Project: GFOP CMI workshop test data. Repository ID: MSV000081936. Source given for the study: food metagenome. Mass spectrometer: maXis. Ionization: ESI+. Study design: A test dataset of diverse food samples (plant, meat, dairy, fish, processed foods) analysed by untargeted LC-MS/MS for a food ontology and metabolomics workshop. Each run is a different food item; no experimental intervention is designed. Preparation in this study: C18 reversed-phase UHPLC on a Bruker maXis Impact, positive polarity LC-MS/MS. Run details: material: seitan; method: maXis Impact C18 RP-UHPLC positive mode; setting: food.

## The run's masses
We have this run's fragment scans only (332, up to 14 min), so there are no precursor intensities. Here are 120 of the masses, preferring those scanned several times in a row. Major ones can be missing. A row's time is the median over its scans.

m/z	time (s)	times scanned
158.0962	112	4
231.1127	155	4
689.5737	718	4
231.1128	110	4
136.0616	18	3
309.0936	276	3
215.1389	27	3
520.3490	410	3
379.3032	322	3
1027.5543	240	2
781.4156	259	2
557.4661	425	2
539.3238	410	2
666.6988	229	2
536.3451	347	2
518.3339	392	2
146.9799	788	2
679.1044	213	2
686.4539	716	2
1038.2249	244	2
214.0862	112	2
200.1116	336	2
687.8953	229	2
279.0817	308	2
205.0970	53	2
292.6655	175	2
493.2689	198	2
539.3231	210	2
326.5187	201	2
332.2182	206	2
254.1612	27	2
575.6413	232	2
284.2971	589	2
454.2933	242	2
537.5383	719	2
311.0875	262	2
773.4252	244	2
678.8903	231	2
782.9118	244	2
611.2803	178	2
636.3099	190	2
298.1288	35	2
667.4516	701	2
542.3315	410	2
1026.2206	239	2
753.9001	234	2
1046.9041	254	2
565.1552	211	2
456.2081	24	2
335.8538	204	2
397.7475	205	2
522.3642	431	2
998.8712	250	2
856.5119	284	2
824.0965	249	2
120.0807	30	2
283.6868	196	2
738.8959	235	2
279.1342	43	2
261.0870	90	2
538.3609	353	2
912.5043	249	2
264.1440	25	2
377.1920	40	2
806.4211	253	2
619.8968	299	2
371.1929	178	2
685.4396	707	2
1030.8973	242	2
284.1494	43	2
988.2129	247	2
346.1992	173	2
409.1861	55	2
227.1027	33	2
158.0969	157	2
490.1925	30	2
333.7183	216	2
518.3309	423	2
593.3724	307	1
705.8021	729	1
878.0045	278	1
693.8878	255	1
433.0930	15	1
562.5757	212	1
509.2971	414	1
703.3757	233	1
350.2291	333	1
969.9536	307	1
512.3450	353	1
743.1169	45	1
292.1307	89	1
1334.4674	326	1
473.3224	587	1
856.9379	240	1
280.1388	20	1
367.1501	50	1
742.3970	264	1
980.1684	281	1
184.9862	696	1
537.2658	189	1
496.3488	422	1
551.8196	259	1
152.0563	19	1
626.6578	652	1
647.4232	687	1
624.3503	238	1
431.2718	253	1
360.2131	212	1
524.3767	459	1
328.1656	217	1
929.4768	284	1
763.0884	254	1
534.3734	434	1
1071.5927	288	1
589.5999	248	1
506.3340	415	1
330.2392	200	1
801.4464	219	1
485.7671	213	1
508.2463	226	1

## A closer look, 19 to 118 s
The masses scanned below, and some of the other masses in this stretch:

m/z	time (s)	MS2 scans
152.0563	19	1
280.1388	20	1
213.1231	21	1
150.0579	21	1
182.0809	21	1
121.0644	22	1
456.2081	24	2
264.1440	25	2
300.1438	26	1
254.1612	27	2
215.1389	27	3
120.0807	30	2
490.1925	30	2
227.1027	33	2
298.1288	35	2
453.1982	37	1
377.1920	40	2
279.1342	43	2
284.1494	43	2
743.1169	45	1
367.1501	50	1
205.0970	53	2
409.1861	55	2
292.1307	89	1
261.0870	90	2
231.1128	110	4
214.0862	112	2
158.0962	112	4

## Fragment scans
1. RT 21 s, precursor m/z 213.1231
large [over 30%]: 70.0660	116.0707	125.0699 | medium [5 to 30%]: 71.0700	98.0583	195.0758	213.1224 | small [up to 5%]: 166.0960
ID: Tentative composition C10H17N2O3+. The call may need more than this one scan. Confidence 0.79.
Fragment ions:
213.1224: C10H17N2O3+ (precursor)
125.0699: C6H9N2O+ loss of C4H8O2
116.0707: C5H10NO2+ loss of C5H7NO
70.0660: C4H8N+
Candidates for C10H16N2O3 [M+H]+, with the chance of each:
Pro-Pro, O=C(O)C1CCCN1C(=O)C1CCCN1, p=0.16
not listed, p=0.84

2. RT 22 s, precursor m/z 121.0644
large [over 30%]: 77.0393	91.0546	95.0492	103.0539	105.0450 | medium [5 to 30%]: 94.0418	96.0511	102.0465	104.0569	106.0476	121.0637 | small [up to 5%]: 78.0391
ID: The ion is C8H9O+. Confidence 1.00.
Fragment ions:
121.0637: C8H9O+ (precursor)
103.0539: C8H7+ loss of H2O
102.0465: C8H6+•
95.0492: C6H7O+ loss of C2H2
94.0418: C6H6O+•
91.0546: C7H7+ loss of CH2O
77.0393: C6H5+ loss of C2H4O

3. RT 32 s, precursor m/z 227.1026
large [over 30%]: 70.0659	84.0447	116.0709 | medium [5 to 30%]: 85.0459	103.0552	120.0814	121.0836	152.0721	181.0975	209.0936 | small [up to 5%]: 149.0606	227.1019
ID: Level 2: PyroGlu-Pro | C10H14N2O4 | [M+H]+ | OC(=O)C1CCCN1C(=O)C1CCC(=O)N1. Class: Organic acids and derivatives > Carboxylic acids and derivatives.
Fragment ions:
227.1019: C10H15N2O4+ (precursor)
181.0975: C9H13N2O2+ loss of CH2O2
116.0709: C5H10NO2+
84.0447: C4H6NO+
70.0659: C4H8N+ pyrrolinium (proline/pyrrolidine immonium)

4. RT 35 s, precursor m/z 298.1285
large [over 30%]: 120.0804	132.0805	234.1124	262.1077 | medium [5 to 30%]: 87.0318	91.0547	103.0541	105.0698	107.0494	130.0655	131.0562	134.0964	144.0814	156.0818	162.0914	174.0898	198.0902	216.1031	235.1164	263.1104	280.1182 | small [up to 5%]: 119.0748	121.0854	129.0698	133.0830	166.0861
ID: Ion C14H20NO6+, likely [M+H]+ of C14H19NO6; structure open. Confidence 0.99. Likely class: Carboxylic acids and derivatives.
Fragment ions:
280.1182: C14H18NO5+ loss of H2O
262.1077: C14H16NO4+ loss of 2 H2O
234.1124: C13H16NO3+ loss of CH2O2 + H2O
166.0861: C9H12NO2+
162.0914: C10H12NO+
144.0814: C10H10N+
134.0964: C9H12N+
132.0805: C9H10N+
130.0655: C9H8N+
129.0698: C10H9+
120.0804: C8H10N+
107.0494: C7H7O+
105.0698: C8H9+
103.0541: C8H7+
91.0547: C7H7+
Candidates for C14H19NO6 [M+H]+, with the chance of each:
O=C(O)C(Cc1ccccc1)NCC1(O)OCC(O)C1O, p=0.28
O=CC(NC(Cc1ccccc1)C(=O)O)C(O)C(O)CO (in silico), p=0.05
O=C(O)C(Cc1ccccc1)N=CC(O)C(O)C(O)CO (in silico), p=0.03
not listed, p=0.64

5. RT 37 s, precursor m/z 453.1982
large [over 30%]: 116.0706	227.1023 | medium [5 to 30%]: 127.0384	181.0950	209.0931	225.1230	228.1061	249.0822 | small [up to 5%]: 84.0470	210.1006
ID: Appears at about the same time as scan 3, and together they fit one molecule, C10H14N2O4, as [M+H]+ there and [2M+H]+ here. That would make the ion C20H29N4O8+.
Fragment ions:
249.0822: C7H13N4O6+
227.1023: C10H15N2O4+
225.1230: C11H17N2O3+
127.0384: C6H7O3+
116.0706: C5H10NO2+

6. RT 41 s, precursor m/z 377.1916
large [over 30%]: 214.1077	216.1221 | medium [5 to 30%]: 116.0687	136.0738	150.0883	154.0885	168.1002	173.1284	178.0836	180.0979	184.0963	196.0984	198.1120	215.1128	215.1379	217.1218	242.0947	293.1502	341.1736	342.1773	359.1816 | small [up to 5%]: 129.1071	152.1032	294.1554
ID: Ion C16H29N2O8+, likely [M+H]+ of C16H28N2O8; structure open. Confidence 0.94. Likely class: Carboxylic acids and derivatives.
Fragment ions:
359.1816: C16H27N2O7+ loss of H2O
293.1502: C15H21N2O4+
217.1218: C14H17O2+
216.1221: C10H18NO4+
215.1379: C10H19N2O3+
214.1077: C10H16NO4+
198.1120: C10H16NO3+
196.0984: C13H12N2+•
184.0963: C9H14NO3+
173.1284: C8H17N2O2+

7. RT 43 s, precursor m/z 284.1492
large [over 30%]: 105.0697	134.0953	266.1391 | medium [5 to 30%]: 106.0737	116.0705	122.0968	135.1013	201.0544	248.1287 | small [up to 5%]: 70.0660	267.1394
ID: Ion C14H22NO5+, likely [M+H]+ of C14H21NO5; structure open. Confidence 0.98.
Fragment ions:
266.1391: C14H20NO4+ loss of H2O
248.1287: C14H18NO3+ loss of 2 H2O
122.0968: C8H12N+
116.0705: C5H10NO2+
105.0697: C8H9+
70.0660: C4H8N+
Candidates for C14H21NO5 [M+H]+, with the chance of each:
3,4,5,6-tetrahydroxy-2-(2-phenylethylamino)hexanal, O=CC(NCCc1ccccc1)C(O)C(O)C(O)CO, p=0.14
OCC1OC(O)(CNCCc2ccccc2)C(O)C1O (in silico), p=0.05
OC1COC(O)(CNCCc2ccccc2)C(O)C1O (in silico), p=0.05
OCC1(O)OC(CNCCc2ccccc2)C(O)C1O, p=0.03
not listed, p=0.73

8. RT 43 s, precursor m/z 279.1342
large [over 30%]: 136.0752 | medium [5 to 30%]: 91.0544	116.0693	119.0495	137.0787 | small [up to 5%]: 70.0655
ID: Level 2: tyrosyl-proline | C14H18N2O4 | [M+H]+ | NC(Cc1ccc(O)cc1)C(=O)N1CCCC1C(=O)O. Compound class: Carboxylic acids and derivatives.
Fragment ions:
136.0752: C8H10NO+ tyrosine immonium
119.0495: C8H7O+
91.0544: C7H7+ benzyl/tropylium
70.0655: C4H8N+ pyrrolinium (proline/pyrrolidine immonium)

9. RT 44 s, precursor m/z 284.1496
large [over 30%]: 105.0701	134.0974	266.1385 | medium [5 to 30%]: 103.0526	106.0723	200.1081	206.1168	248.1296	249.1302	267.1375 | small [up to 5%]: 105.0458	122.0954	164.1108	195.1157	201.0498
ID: Tentative composition C14H22NO5+. This ion alone may not settle the call. Confidence 0.52.
Fragment ions:
266.1385: C14H20NO4+ loss of H2O
206.1168: C12H16NO2+ loss of C2H6O3
122.0954: C8H12N+
105.0701: C8H9+

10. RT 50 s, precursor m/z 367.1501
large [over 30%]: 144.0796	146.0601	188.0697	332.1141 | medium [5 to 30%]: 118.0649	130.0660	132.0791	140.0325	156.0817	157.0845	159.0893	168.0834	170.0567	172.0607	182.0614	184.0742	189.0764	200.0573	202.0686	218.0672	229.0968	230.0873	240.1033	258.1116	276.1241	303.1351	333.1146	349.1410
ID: Level 3: C17H22N2O7 | [M+H]+ | 1-beta-D-Glucopyranosyl-L-tryptophan or isomer | O=C(O)C(N)Cc1cn(C2OC(CO)C(O)C(O)C2O)c2ccccc12. Class: Nucleosides, nucleotides, and analogues > Nucleoside and nucleotide analogues.
Fragment ions:
332.1141: C17H18NO6+ loss of H2O + NH3
303.1351: C16H19N2O4+ loss of CH2O2 + H2O
276.1241: C15H18NO4+ loss of C2H5NO3
258.1116: C15H16NO3+
229.0968: C13H13N2O2+
188.0697: C11H10NO2+
172.0607: C7H10NO4+
170.0567: C8H10O4+•
156.0817: C11H10N+
146.0601: C9H8NO+
130.0660: C9H8N+
118.0649: C8H8N+

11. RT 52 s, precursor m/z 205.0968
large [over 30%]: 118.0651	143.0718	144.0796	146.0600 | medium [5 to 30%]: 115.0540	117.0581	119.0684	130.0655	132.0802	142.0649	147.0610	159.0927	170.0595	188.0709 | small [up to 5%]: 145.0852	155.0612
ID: [M+H]+, C11H12N2O2, NC(Cc1c[nH]c2ccccc12)C(=O)O, Tryptophan [level 2]. Class: Organoheterocyclic compounds > Indoles and derivatives.
Fragment ions:
188.0709: C11H10NO2+ loss of NH3
170.0595: C11H8NO+ loss of H2O + NH3
146.0600: C9H8NO+ loss of C2H5NO
142.0649: C10H8N+ loss of CH5NO2
132.0802: C9H10N+ loss of C2H3NO2
130.0655: C9H8N+ indolylmethyl (quinolinium)
118.0651: C8H8N+ loss of C3H5NO2
115.0540: C9H7+ loss of C2H6N2O2

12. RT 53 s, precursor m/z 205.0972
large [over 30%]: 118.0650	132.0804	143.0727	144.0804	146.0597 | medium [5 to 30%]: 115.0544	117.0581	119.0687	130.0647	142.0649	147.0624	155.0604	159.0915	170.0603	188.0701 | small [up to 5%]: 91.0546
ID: Level 2: Tryptophan | C11H12N2O2 | [M+H]+ | c1ccc2c(CC(N)C(=O)O)c[nH]c2c1. Compound class: Organoheterocyclic compounds > Indoles and derivatives.
Fragment ions:
188.0701: C11H10NO2+ loss of NH3
170.0603: C11H8NO+ loss of H2O + NH3
159.0915: C10H11N2+ tryptophan immonium
146.0597: C9H8NO+ loss of C2H5NO
144.0804: C10H10N+ loss of CH3NO2
143.0727: C10H9N+•
142.0649: C10H8N+ loss of CH5NO2
132.0804: C9H10N+ loss of C2H3NO2
130.0647: C9H8N+ indolylmethyl (quinolinium)
118.0650: C8H8N+ loss of C3H5NO2
117.0581: C8H7N+•
115.0544: C9H7+ loss of C2H6N2O2
91.0546: C7H7+

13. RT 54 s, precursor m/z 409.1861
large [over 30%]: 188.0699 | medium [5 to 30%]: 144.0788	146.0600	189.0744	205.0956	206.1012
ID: The ion is C22H25N4O4+. Confidence 0.99. Likely class: Indoles and derivatives.
Fragment ions:
188.0699: C11H10NO2+
146.0600: C9H8NO+

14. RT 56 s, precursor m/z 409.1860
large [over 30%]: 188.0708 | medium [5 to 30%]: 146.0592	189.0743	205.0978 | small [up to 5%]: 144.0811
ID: The ion is C22H25N4O4+. Confidence 0.99. Likely class: Indoles and derivatives.
Fragment ions:
205.0978: C11H13N2O2+
188.0708: C11H10NO2+
146.0592: C9H8NO+
144.0811: C10H10N+

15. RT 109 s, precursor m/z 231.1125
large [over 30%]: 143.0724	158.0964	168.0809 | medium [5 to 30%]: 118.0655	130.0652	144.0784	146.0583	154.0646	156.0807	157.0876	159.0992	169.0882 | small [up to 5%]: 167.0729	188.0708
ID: Tetrahydroharman-3-carboxylic acid, C13H14N2O2, [M+H]+, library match (level 2). SMILES c1ccc2c3c([nH]c2c1)C(C)NC(C(=O)O)C3. Compound class: Alkaloids and derivatives / Harmala alkaloids.
Fragment ions:
188.0708: C11H10NO2+ loss of C2H5N
168.0809: C12H10N+ loss of CH5NO2
158.0964: C11H12N+ loss of C2H3NO2
157.0876: C11H11N+•
156.0807: C11H10N+ loss of C2H5NO2
154.0646: C11H8N+ loss of C2H7NO2
143.0724: C10H9N+•
130.0652: C9H8N+ indolylmethyl (quinolinium)
118.0655: C8H8N+

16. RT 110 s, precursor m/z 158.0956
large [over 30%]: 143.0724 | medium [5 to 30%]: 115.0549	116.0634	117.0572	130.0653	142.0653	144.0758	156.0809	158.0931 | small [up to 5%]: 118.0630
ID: The ion is C11H12N+. May be an in-source fragment. Confidence 1.00.
Fragment ions:
143.0724: C10H9N+•
142.0653: C10H8N+ loss of CH4
130.0653: C9H8N+ loss of C2H4
117.0572: C8H7N+•
115.0549: C9H7+ loss of C2H5N

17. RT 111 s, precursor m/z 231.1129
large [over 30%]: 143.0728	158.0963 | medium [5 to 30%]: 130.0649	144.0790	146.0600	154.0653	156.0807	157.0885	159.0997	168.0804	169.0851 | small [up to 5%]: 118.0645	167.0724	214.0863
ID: Level 2: Tetrahydroharman-3-carboxylic acid | C13H14N2O2 | [M+H]+ | CC1NC(C(=O)O)Cc2c1[nH]c1ccccc21. Compound class: Alkaloids and derivatives > Harmala alkaloids.
Fragment ions:
214.0863: C13H12NO2+ loss of NH3
168.0804: C12H10N+ loss of CH5NO2
158.0963: C11H12N+ loss of C2H3NO2
157.0885: C11H11N+•
156.0807: C11H10N+ loss of C2H5NO2
154.0653: C11H8N+ loss of C2H7NO2
146.0600: C9H8NO+ loss of C4H7NO
143.0728: C10H9N+•
130.0649: C9H8N+ indolylmethyl (quinolinium)
118.0645: C8H8N+

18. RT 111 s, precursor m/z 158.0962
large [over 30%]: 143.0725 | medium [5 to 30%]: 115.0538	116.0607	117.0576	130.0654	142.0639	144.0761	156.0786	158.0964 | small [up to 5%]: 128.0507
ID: The ion is C11H12N+. May be an in-source fragment. Confidence 1.00.
Fragment ions:
158.0964: C11H12N+ (precursor)
143.0725: C10H9N+•
130.0654: C9H8N+ loss of C2H4
115.0538: C9H7+ loss of C2H5N

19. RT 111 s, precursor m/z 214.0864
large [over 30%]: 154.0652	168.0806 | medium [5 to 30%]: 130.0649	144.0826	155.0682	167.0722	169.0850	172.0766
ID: Elutes with scan 15, and the two masses fit one molecule, C13H14N2O2, as [M+H]+ there and [M+H-NH3]+ here. So this ion is probably C13H12NO2+.
Fragment ions:
168.0806: C12H10N+ loss of CH2O2
167.0722: C12H9N+•
154.0652: C11H8N+ loss of C2H4O2
130.0649: C9H8N+ loss of C4H4O2

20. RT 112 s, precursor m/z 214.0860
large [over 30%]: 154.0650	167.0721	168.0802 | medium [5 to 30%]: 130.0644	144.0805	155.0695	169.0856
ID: Comes out with scan 15, and the two masses fit one molecule, C13H14N2O2, as [M+H]+ there and [M+H-NH3]+ here. That would make the ion C13H12NO2+.
Fragment ions:
168.0802: C12H10N+ loss of CH2O2
167.0721: C12H9N+•
154.0650: C11H8N+ loss of C2H4O2
144.0805: C10H10N+ loss of C3H2O2
130.0644: C9H8N+ loss of C4H4O2
Candidates for C13H11NO2 [M+H]+, with the chance of each:
5-(1H-indol-3-yl)penta-2,4-dienoic acid, O=C(O)C=CC=Cc1c[nH]c2ccccc12, p=0.07
2-(3H-pyrrolo[1,2-a]indol-3-yl)acetic acid, O=C(O)CC1C=Cn2c1cc1ccccc12, p=0.05
not listed, p=0.88

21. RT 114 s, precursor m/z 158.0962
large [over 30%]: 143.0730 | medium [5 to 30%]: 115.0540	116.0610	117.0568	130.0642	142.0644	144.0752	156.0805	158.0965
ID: The ion is C11H12N+. May be an in-source fragment. Confidence 1.00.
Fragment ions:
158.0965: C11H12N+ (precursor)
143.0730: C10H9N+•
142.0644: C10H8N+ loss of CH4
130.0642: C9H8N+ loss of C2H4
117.0568: C8H7N+•
115.0540: C9H7+ loss of C2H5N

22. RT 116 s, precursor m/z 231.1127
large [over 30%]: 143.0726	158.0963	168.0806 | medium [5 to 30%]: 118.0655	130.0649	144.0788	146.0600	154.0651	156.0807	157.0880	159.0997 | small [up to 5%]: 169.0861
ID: C13H14N2O2, seen as [M+H]+. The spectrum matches Tetrahydroharman-3-carboxylic acid, CC1NC(C(=O)O)Cc2c1[nH]c1ccccc21 (MSI level 2). Belongs to Harmala alkaloids.
Fragment ions:
168.0806: C12H10N+ loss of CH5NO2
158.0963: C11H12N+ loss of C2H3NO2
157.0880: C11H11N+•
156.0807: C11H10N+ loss of C2H5NO2
154.0651: C11H8N+ loss of C2H7NO2
146.0600: C9H8NO+ loss of C4H7NO
143.0726: C10H9N+•
130.0649: C9H8N+ indolylmethyl (quinolinium)
118.0655: C8H8N+

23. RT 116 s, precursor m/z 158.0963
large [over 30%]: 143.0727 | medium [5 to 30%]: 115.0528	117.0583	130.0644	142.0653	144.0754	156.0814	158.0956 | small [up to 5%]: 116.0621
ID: The ion is C11H12N+. May be an in-source fragment. Confidence 1.00.
Fragment ions:
158.0956: C11H12N+ (precursor)
143.0727: C10H9N+•
142.0653: C10H8N+ loss of CH4
130.0644: C9H8N+ loss of C2H4

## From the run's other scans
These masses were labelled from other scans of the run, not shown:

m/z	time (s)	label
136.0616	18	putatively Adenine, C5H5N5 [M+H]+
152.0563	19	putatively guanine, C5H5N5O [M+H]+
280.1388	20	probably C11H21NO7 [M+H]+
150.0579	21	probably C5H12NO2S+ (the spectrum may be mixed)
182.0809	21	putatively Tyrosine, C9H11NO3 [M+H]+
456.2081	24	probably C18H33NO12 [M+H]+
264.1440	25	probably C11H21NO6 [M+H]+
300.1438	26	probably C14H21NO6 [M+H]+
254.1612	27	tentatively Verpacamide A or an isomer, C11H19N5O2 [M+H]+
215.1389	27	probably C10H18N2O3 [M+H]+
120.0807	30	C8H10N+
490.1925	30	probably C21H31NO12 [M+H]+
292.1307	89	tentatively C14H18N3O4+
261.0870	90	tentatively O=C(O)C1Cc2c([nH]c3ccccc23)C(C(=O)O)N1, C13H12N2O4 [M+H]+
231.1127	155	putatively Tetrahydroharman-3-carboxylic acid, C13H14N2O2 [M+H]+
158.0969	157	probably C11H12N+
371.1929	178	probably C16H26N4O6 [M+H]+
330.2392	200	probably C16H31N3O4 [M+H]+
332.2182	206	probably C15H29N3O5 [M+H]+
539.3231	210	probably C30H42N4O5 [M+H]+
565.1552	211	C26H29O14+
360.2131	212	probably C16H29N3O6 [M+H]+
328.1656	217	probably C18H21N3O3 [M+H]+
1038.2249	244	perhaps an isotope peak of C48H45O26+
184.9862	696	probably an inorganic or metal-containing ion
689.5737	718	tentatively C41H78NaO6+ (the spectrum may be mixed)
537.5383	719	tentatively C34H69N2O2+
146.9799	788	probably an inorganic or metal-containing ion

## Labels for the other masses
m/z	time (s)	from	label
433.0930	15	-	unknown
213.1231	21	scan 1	tentatively C10H17N2O3+
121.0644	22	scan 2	C8H9O+
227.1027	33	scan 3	putatively PyroGlu-Pro, C10H14N2O4 [M+H]+
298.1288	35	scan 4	probably C14H19NO6 [M+H]+
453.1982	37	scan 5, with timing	probably [2M+H]+ of the molecule that gives 227.1027 (putatively PyroGlu-Pro)
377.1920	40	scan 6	probably C16H28N2O8 [M+H]+
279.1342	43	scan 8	putatively tyrosyl-proline, C14H18N2O4 [M+H]+
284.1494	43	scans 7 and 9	probably C14H21NO5 [M+H]+
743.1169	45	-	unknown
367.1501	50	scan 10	tentatively 1-beta-D-Glucopyranosyl-L-tryptophan or an isomer, C17H22N2O7 [M+H]+
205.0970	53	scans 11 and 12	putatively Tryptophan, C11H12N2O2 [M+H]+
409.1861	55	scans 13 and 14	C22H25N4O4+
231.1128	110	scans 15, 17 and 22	putatively Tetrahydroharman-3-carboxylic acid, C13H14N2O2 [M+H]+
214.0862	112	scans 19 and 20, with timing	probably [M+H-NH3]+ of the molecule that gives 231.1128 (putatively Tetrahydroharman-3-carboxylic acid)
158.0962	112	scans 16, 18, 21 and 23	C11H12N+
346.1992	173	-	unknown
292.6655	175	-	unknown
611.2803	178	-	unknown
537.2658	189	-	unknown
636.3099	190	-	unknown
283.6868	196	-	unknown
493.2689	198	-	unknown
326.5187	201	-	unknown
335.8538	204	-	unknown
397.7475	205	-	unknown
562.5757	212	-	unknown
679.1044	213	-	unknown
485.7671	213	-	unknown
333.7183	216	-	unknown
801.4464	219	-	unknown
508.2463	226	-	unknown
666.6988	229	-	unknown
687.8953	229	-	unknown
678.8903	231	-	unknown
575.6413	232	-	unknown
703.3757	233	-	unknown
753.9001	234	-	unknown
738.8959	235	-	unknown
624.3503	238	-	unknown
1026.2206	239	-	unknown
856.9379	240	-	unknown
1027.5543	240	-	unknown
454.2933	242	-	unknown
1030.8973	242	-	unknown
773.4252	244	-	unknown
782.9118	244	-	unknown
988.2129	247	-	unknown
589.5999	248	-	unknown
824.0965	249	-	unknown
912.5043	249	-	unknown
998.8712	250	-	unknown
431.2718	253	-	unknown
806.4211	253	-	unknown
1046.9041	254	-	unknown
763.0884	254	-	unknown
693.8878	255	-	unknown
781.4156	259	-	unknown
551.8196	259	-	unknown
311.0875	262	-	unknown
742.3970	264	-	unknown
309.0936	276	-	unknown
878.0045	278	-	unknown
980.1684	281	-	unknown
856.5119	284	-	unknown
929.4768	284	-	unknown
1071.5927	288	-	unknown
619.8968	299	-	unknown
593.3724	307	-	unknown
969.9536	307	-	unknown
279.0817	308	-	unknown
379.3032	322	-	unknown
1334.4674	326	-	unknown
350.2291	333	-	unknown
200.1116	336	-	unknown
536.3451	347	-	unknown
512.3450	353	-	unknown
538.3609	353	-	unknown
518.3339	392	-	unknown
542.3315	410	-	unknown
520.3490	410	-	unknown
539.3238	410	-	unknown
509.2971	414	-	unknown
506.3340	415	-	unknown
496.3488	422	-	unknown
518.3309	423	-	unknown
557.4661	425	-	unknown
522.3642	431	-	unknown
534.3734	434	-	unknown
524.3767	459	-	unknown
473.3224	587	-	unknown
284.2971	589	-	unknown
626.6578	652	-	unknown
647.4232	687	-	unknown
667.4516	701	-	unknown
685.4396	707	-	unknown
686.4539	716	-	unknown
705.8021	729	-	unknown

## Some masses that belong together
- At 33 s, 2 masses probably come from one molecule, putatively PyroGlu-Pro (C10H14N2O4): 227.1027 [M+H]+ and 453.1982 [2M+H]+.
- At 110 s, 2 masses probably come from one molecule, putatively Tetrahydroharman-3-carboxylic acid (C13H14N2O2): 231.1128 [M+H]+ and 214.0862 [M+H-NH3]+.